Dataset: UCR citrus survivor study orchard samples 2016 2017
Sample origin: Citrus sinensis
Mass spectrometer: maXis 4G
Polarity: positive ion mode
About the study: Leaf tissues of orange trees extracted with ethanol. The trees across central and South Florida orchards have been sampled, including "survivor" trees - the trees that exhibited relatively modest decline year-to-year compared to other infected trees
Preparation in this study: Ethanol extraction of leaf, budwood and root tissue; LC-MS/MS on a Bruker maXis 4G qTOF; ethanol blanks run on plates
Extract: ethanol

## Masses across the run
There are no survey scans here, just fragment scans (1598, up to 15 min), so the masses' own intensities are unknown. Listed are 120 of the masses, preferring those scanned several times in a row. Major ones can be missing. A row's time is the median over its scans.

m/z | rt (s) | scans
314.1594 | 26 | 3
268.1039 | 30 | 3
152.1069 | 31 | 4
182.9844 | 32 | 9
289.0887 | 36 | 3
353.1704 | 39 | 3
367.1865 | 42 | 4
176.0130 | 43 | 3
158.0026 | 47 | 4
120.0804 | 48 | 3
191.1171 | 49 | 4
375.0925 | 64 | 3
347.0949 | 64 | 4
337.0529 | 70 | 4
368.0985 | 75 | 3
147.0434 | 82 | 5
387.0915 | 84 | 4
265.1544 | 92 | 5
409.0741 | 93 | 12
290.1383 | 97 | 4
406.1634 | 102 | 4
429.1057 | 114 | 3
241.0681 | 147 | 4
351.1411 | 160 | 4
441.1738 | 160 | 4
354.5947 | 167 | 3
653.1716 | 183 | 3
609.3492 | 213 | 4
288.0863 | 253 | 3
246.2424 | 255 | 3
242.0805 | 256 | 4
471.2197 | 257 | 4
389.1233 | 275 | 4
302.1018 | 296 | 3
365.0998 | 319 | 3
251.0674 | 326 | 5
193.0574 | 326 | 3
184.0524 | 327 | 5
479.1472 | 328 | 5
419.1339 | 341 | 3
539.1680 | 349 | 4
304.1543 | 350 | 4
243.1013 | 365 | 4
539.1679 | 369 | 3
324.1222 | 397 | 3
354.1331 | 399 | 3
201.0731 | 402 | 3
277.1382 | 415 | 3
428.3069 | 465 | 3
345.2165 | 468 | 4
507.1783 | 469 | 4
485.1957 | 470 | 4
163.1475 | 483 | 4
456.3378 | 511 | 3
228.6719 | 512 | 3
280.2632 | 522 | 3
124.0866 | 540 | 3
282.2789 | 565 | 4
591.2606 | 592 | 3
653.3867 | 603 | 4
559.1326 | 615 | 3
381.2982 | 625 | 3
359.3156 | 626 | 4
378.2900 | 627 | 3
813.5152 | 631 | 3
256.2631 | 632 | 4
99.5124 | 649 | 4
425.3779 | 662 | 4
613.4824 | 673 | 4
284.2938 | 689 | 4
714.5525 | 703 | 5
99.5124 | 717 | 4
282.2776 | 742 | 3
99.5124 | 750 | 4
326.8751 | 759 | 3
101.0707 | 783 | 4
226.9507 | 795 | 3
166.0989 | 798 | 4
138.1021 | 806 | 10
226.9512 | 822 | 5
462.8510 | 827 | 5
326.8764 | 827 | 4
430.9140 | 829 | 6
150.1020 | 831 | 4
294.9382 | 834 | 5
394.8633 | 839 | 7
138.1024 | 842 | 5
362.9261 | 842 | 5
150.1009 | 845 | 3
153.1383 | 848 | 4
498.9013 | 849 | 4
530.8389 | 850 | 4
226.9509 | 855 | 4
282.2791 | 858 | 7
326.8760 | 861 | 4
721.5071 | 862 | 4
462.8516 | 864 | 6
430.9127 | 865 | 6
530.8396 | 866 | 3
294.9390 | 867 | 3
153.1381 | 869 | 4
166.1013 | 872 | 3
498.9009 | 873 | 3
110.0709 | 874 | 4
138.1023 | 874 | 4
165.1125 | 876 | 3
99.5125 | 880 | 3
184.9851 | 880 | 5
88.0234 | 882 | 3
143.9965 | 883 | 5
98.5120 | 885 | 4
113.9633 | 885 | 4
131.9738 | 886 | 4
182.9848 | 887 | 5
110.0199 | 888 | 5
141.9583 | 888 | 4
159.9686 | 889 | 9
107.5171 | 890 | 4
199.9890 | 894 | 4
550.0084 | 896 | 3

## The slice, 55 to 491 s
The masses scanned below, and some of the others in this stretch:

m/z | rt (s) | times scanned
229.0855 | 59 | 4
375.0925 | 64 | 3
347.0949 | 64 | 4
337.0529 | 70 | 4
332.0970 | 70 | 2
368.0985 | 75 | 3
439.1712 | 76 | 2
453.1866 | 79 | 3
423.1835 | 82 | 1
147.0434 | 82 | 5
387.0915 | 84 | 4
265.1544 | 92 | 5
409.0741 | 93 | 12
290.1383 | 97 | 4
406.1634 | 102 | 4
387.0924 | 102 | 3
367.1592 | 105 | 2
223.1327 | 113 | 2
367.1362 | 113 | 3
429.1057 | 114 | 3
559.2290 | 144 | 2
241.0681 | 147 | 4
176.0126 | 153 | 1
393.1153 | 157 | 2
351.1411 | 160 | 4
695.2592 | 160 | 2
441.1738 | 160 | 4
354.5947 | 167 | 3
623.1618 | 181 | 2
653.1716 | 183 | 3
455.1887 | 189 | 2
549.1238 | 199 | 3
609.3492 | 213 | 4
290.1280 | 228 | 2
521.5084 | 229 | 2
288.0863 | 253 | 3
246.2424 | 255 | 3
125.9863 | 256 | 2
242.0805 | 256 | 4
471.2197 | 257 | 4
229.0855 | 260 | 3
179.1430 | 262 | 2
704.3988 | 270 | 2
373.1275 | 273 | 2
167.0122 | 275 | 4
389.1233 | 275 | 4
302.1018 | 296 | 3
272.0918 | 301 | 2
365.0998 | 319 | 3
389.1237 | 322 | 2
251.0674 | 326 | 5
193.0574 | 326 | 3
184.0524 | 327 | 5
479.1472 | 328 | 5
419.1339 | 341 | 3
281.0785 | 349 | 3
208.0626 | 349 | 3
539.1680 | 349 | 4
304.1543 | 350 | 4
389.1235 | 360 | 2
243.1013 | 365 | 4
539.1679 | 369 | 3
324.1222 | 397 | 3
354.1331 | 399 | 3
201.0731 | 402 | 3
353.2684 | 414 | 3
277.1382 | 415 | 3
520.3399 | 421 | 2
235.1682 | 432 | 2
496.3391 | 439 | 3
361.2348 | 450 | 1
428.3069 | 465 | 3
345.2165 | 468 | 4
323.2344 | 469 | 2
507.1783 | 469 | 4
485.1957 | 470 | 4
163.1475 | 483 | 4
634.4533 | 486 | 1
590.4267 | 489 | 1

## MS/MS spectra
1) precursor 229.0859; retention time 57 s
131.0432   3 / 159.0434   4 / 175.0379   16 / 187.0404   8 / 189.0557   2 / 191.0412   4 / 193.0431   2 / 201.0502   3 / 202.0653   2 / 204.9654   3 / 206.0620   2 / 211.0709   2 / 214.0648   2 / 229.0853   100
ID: Composition C14H13O3+; not identified further. Confidence 0.99.
Assigned peaks:
  159.0434 C10H7O2+ (C4H6O lost)
  175.0379 C10H7O3+ (C4H6 lost)
  187.0404 C11H7O3+ (C3H6 lost)
  189.0557 C11H9O3+ (C3H4 lost)
  229.0853 C14H13O3+ precursor

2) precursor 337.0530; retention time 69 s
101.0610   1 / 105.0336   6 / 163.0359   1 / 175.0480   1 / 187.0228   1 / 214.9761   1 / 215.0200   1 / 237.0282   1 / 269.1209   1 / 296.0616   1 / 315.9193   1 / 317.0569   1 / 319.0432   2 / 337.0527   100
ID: C13H14NaO9+; most likely C13H14O9 as [M+Na]+. No structure assigned. Another ion of the same compound would help confirm this. Confidence 0.93.
Assigned peaks:
  101.0610 C5H9O2+
  105.0336 C7H5O+
  163.0359 C7H8NaO3+
  215.0200 C8H7O7+
  319.0432 C13H12NaO8+ (H2O lost)
  337.0527 C13H14NaO9+ precursor

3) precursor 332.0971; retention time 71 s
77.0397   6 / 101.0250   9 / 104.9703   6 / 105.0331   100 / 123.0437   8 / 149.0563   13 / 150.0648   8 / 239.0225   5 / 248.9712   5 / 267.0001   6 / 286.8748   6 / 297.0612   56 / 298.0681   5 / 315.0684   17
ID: Appears at about the same time as scan 2, and together they fit one molecule, C13H14O9, as [M+Na]+ there and [M+NH4]+ here. That would make the ion C13H18NO9+.
Ranked candidates for C13H14O9 [M+NH4]+:
  2-benzoyloxy-3,4,5-trihydroxyhexanedioic acid, O=C(OC(C(=O)O)C(O)C(O)C(O)C(=O)O)c1ccccc1 0.50
  O=C(OC(C(O)C(=O)O)C(O)C(O)C(=O)O)c1ccccc1 (in silico) 0.04
  something else 0.46
Assigned peaks:
  77.0397 C6H5+
  105.0331 C7H5O+
  123.0437 C7H7O2+
  297.0612 C13H13O8+ (H2O + NH3 lost)
  315.0684 C13H15O9+ (NH3 lost)

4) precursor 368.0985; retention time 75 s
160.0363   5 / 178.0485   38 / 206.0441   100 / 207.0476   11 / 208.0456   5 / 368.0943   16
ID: C16H18NO9+; most likely C16H17NO9 as [M+H]+. No structure assigned. Confidence 0.96.
Ranked candidates for C16H17NO9 [M+H]+:
  Xanthurenate-8-O-glucoside, O=C(O)c1cc(O)c2cccc(OC3OC(CO)C(O)C(O)C3O)c2n1 0.19
  O=C(O)c1cc(OC2OC(CO)C(O)C(O)C2O)c2cccc(O)c2n1 0.03
  something else 0.78
Assigned peaks:
  178.0485 C9H8NO3+
  206.0441 C10H8NO4+
  368.0943 C16H18NO9+ precursor

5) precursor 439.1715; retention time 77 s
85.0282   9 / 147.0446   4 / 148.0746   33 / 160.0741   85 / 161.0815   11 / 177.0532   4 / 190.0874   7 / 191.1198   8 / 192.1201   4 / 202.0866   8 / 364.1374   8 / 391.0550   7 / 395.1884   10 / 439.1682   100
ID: C20H27N2O9+; most likely C20H26N2O9 as [M+H]+. No structure assigned. Confidence 0.90.
Ranked candidates for C20H26N2O9 [M+H]+:
  CNCCc1c[nH]c2ccc(OC3OC(COC(=O)CC(=O)O)C(O)C(O)C3O)cc12 (in silico) 0.18
  something else 0.82
Assigned peaks:
  85.0282 C4H5O2+
  147.0446 C9H7O2+
  148.0746 C9H10NO+
  160.0741 C10H10NO+
  161.0815 C7H13O4+
  177.0532 C10H9O3+
  190.0874 C11H12NO2+
  202.0866 C12H12NO2+
  364.1374 C18H22NO7+ (C2H5NO2 lost)
  439.1682 C20H27N2O9+ precursor

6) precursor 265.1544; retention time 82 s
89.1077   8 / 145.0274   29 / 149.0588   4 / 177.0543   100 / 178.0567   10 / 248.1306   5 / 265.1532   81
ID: Level 2: Feruloylputrescine | C14H20N2O3 | [M+H]+ | COc1cc(C=CC(=O)NCCCCN)ccc1O. Belongs to Phenylpropanoids and polyketides > Cinnamic acids and derivatives.
Assigned peaks:
  89.1077 C4H13N2+
  145.0274 C9H5O2+
  149.0588 C9H9O2+
  177.0543 C10H9O3+ feruloyl acylium
  265.1532 C14H21N2O3+ precursor

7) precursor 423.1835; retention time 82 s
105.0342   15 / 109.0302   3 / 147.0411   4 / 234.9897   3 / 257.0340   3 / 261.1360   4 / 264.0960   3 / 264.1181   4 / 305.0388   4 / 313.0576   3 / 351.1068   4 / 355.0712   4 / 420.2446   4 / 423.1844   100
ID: Composition C16H32NaO11+; not identified further. Another ion of the same compound would help confirm this.

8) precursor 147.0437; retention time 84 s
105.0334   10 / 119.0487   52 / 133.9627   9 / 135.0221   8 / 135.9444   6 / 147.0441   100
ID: Composition C9H7O2+; not identified further. Confidence 1.00.
Assigned peaks:
  105.0334 C7H5O+ (C2H2O lost)
  119.0487 C8H7O+ (CO lost)
  147.0441 C9H7O2+ precursor

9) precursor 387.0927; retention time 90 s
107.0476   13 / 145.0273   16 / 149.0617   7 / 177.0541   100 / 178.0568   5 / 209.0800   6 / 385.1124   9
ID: C16H19O11+; most likely C16H18O11 as [M+H]+. No structure assigned. Confidence 0.94.
Assigned peaks:
  107.0476 C7H7O+
  145.0273 C9H5O2+
  177.0541 C10H9O3+
  209.0800 C11H13O4+

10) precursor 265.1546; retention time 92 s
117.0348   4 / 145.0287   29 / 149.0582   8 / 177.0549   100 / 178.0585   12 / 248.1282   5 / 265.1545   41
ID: Neutral formula C14H20N2O3 ([M+H]+); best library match Feruloylputrescine, SMILES COc1cc(C=CC(=O)NCCCCN)ccc1O. Belongs to Phenylpropanoids and polyketides > Cinnamic acids and derivatives.
Assigned peaks:
  145.0287 C9H5O2+
  149.0582 C9H9O2+
  177.0549 C10H9O3+ feruloyl acylium
  248.1282 C14H18NO3+ (NH3 lost)
  265.1545 C14H21N2O3+ precursor

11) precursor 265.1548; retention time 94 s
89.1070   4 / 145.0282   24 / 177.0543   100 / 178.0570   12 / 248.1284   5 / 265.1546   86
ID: Level 2: Feruloylputrescine | C14H20N2O3 | [M+H]+ | COc1cc(C=CC(=O)NCCCCN)ccc1O. (Phenylpropanoids and polyketides / Cinnamic acids and derivatives).
Assigned peaks:
  89.1070 C4H13N2+
  145.0282 C9H5O2+
  177.0543 C10H9O3+ feruloyl acylium
  248.1284 C14H18NO3+ (NH3 lost)
  265.1546 C14H21N2O3+ precursor

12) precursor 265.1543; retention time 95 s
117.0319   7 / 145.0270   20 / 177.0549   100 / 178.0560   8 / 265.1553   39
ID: Level 3: C14H20N2O3 | [M+H]+ | Feruloylputrescine or isomer | COc1cc(C=CC(=O)NCCCCN)ccc1O. (Phenylpropanoids and polyketides / Cinnamic acids and derivatives).
Assigned peaks:
  117.0319 C8H5O+
  145.0270 C9H5O2+
  177.0549 C10H9O3+ (C4H12N2 lost)
  265.1553 C14H21N2O3+ precursor

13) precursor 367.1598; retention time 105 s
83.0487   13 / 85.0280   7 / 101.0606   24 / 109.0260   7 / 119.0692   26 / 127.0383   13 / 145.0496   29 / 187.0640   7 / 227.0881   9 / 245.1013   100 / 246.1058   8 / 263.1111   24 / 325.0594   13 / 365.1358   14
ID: C15H27O10+; most likely C15H26O10 as [M+H]+. No structure assigned. Confidence 0.93. Likely class: Saccharolipids.
Assigned peaks:
  83.0487 C5H7O+
  85.0280 C4H5O2+
  101.0606 C5H9O2+
  119.0692 C5H11O3+
  127.0383 C6H7O3+
  145.0496 C6H9O4+
  245.1013 C11H17O6+
  263.1111 C11H19O7+

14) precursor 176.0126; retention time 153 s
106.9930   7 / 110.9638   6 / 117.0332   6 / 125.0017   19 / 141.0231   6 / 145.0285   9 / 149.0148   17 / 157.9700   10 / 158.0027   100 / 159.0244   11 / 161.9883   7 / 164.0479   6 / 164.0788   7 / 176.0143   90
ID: Neutral losses: H2O to 158.0027. Tentative formulas, best first: C4H6N3O3S+ 0.11.

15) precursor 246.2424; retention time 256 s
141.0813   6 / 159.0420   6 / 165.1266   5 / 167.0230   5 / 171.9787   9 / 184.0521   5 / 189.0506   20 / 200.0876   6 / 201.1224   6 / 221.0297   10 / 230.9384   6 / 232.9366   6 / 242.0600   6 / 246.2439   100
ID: Best ion formula, uncertain: C14H32NO2+. A better scan would help confirm this.

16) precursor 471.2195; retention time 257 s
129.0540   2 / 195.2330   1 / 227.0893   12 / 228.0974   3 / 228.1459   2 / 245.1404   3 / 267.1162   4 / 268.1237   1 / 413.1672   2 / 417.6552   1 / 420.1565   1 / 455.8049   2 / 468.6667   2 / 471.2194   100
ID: Best ion formula, uncertain: C21H36NaO10+. A better scan would help confirm this.

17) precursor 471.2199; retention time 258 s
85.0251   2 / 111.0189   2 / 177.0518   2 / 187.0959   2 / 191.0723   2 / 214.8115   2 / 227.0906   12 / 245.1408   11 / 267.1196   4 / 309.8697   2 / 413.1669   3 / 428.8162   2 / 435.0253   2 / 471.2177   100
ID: Composition C21H36NaO10+; not identified further. A better scan would help confirm this.

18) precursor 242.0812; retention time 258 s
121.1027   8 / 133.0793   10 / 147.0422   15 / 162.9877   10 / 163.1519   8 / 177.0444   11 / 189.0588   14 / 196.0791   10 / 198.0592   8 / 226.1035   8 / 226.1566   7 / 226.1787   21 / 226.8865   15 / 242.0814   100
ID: Composition C14H12NO3+; not identified further. A better scan would help confirm this.

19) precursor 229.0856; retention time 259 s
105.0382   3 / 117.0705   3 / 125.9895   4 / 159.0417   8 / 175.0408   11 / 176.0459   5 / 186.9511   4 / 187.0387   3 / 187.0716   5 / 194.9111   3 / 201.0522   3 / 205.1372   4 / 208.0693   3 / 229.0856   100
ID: Composition C14H13O3+; not identified further.

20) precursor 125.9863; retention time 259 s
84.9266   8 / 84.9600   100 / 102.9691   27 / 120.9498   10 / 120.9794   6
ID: Best ion formula, uncertain: C3H6Cl2N+. A better scan would help confirm this. Confidence 0.72.
Assigned peaks:
  84.9600 CH3Cl2+ (C2H3N lost)

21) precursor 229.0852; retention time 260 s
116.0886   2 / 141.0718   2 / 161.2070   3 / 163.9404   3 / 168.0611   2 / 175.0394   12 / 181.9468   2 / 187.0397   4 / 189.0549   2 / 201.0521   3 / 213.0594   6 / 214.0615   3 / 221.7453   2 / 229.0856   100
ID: Composition C14H13O3+; not identified further.

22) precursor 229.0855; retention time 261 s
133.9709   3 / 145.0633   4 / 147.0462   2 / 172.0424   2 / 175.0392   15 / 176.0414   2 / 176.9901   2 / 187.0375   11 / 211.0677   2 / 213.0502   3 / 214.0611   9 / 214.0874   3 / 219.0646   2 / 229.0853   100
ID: C14H13O3+; most likely C14H12O3 as [M+H]+. No structure assigned. Confidence 0.81. Likely class: Coumarins and derivatives.
Assigned peaks:
  145.0633 C10H9O+ (C4H4O2 lost)
  175.0392 C10H7O3+ (C4H6 lost)
  187.0375 C11H7O3+ (C3H6 lost)
  229.0853 C14H13O3+ precursor

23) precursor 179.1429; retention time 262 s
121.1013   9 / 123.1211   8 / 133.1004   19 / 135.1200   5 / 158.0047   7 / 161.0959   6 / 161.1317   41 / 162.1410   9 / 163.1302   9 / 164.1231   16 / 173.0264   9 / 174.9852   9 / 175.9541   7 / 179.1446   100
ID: C12H19O+; most likely C12H18O as [M+H]+. No structure assigned.

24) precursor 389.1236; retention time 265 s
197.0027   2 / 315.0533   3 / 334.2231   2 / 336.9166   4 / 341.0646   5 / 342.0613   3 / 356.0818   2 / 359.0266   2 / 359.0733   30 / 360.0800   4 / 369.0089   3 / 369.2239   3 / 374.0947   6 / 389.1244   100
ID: C20H21O8+; most likely C20H20O8 as [M+H]+. No structure assigned. Confidence 0.89. Likely class: Flavonoids.
Ranked candidates for C20H20O8 [M+H]+:
  5-Demethylnobiletin, COc1ccc(-c2cc(=O)c3c(O)c(OC)c(OC)c(OC)c3o2)cc1OC 0.10
  UNII-8YB4C23QVN, COc1ccc(-c2cc(=O)c3c(OC)c(OC)c(O)c(OC)c3o2)cc1OC 0.06
  something else 0.84
Assigned peaks:
  341.0646 C18H13O7+
  359.0733 C18H15O8+ (C2H6 lost)
  389.1244 C20H21O8+ precursor

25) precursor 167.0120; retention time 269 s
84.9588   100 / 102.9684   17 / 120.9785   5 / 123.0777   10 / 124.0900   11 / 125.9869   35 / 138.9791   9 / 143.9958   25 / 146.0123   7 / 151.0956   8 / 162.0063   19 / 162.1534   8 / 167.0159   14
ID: Reads as inorganic or metal-containing ion. Confidence 0.80.

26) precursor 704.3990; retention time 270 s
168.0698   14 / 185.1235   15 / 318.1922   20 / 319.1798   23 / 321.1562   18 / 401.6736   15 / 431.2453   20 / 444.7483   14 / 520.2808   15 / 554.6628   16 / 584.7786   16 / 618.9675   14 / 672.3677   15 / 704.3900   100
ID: C34H54N7O9+; most likely C34H53N7O9 as [M+H]+. No structure assigned. A better scan would help confirm this. Confidence 0.80.
Assigned peaks:
  319.1798 C21H23N2O+
  672.3677 C33H50N7O8+ (CH4O lost)
  704.3900 C34H54N7O9+ precursor

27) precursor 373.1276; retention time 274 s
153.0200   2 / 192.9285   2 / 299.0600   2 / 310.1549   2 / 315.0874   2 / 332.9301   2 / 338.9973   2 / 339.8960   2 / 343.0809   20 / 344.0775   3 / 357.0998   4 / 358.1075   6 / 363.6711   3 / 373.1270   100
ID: C20H21O7+; most likely C20H20O7 as [M+H]+. No structure assigned. Confidence 0.83. Likely class: Flavonoids.
Assigned peaks:
  315.0874 C17H15O6+ (C3H6O lost)
  343.0809 C18H15O7+ (C2H6 lost)
  373.1270 C20H21O7+ precursor

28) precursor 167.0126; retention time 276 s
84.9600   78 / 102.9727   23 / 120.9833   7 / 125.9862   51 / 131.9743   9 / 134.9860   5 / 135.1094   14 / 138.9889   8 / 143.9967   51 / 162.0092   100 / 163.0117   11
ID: Reads as inorganic or metal-containing ion. Confidence 0.80.

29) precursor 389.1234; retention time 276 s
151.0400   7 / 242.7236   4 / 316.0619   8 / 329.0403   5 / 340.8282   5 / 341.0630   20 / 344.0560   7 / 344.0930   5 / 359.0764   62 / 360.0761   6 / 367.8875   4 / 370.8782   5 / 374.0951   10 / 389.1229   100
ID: C20H21O8+; most likely C20H20O8 as [M+H]+. No structure assigned. Confidence 0.85. Likely class: Flavonoids.
Assigned peaks:
  151.0400 C8H7O3+
  341.0630 C18H13O7+
  359.0764 C18H15O8+ (C2H6 lost)
  389.1229 C20H21O8+ precursor

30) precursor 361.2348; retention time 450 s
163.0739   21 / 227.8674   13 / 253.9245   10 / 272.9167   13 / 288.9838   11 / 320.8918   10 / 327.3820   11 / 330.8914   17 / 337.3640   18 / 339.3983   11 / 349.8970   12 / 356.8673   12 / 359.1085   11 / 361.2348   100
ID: Best ion formula, uncertain: C20H34NaO4+. Another ion of the same compound would help confirm this.

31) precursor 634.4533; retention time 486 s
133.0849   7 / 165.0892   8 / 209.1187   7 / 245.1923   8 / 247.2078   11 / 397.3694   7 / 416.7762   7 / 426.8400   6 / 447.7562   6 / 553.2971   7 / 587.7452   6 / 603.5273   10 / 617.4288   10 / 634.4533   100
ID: Best ion formula, uncertain: C33H64NO10+.

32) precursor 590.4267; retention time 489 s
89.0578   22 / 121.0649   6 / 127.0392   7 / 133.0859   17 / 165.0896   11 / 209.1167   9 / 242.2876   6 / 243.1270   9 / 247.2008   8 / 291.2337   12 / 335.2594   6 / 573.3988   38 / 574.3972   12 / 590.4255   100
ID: Best ion formula, uncertain: C31H60NO9+. Confidence 0.75.
Assigned peaks:
  121.0649 C8H9O+
  127.0392 C6H7O3+
  165.0896 C10H13O2+
  209.1167 C12H17O3+
  291.2337 C19H31O2+
  573.3988 C31H57O9+ (NH3 lost)
  574.3972 C30H56NO9+ (CH4 lost)
  590.4255 C31H60NO9+ precursor

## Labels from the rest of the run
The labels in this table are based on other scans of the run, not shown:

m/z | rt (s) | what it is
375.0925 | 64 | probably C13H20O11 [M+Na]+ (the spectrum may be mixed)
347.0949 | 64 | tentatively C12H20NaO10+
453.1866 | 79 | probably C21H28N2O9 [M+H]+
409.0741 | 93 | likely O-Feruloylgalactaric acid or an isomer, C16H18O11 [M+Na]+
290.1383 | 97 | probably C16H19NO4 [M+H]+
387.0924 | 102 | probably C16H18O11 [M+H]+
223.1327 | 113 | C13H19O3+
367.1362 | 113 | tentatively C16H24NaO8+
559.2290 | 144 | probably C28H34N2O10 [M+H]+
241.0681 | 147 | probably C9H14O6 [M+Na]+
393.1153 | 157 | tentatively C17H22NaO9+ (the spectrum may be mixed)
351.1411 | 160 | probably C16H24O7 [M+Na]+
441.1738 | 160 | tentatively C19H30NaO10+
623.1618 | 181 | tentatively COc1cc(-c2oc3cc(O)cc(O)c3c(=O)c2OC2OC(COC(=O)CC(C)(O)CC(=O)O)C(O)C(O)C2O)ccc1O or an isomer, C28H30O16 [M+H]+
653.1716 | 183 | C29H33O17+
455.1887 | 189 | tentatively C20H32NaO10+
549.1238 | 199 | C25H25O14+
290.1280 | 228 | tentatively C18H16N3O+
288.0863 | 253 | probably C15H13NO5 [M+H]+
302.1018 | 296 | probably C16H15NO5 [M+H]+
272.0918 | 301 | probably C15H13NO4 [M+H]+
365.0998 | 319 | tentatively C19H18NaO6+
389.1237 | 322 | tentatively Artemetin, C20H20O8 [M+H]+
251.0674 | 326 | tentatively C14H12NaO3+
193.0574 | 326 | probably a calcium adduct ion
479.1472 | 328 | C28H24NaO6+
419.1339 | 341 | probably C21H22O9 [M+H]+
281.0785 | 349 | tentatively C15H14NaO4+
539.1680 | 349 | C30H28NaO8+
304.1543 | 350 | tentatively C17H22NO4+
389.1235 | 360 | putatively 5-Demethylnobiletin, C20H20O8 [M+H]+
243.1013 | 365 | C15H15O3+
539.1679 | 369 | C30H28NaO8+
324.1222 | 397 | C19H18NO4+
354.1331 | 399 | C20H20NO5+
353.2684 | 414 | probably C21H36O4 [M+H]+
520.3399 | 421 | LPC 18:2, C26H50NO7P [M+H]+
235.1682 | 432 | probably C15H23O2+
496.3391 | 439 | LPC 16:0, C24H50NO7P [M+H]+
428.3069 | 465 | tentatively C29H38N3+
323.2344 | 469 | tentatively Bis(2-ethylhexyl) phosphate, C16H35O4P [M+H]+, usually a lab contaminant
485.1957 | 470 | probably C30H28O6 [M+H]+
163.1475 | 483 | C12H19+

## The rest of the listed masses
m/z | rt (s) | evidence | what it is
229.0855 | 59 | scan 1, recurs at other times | C14H13O3+ (perhaps background, or a peak's tail)
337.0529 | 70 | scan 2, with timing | probably [M+Na]+ of the molecule that gives 332.0970 (C13H14O9)
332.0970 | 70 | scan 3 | probably C13H14O9 [M+NH4]+
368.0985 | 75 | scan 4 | probably C16H17NO9 [M+H]+
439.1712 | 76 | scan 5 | probably C20H26N2O9 [M+H]+
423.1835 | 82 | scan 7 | probably C16H32NaO11+
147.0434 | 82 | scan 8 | C9H7O2+
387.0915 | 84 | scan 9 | probably C16H18O11 [M+H]+
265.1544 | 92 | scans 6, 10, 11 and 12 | putatively Feruloylputrescine, C14H20N2O3 [M+H]+
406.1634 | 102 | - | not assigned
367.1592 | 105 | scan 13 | probably C15H26O10 [M+H]+
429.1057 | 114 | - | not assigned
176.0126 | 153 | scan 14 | not assigned
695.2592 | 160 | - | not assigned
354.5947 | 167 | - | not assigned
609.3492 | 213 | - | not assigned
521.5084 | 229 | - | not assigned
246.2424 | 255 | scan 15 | tentatively C14H32NO2+
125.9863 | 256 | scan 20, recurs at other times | tentatively C3H6Cl2N+ (perhaps background, or a peak's tail)
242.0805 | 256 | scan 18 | probably C14H12NO3+
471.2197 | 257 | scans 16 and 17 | tentatively C21H36NaO10+
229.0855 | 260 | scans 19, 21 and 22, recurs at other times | probably C14H12O3 [M+H]+ (perhaps background, or a peak's tail)
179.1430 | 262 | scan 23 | probably C12H18O [M+H]+
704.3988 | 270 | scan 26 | probably C34H53N7O9 [M+H]+
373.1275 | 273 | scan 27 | probably C20H20O7 [M+H]+
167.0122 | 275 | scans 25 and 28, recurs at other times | probably an inorganic or metal-containing ion (perhaps background, or a peak's tail)
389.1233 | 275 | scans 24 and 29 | probably C20H20O8 [M+H]+
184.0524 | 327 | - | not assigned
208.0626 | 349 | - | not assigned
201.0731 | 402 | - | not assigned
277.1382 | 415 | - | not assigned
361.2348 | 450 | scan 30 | tentatively C20H34NaO4+
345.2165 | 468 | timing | probably [M+Na]+ of the molecule that gives 323.2344 (tentatively Bis(2-ethylhexyl) phosphate), usually a lab contaminant
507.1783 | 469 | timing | probably [M+Na]+ of the molecule that gives 485.1957 (C30H28O6)
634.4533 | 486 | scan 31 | tentatively C33H64NO10+
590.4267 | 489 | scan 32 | tentatively C31H60NO9+

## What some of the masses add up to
- At 70 s, 2 masses probably come from one molecule, C13H14O9: 332.0970 [M+NH4]+ and 337.0529 [M+Na]+.
- At 469 s, 2 masses probably come from one molecule, tentatively Bis(2-ethylhexyl) phosphate (C16H35O4P), usually a lab contaminant: 323.2344 [M+H]+ and 345.2165 [M+Na]+.
- At 470 s, 2 masses probably come from one molecule, C30H28O6: 485.1957 [M+H]+ and 507.1783 [M+Na]+.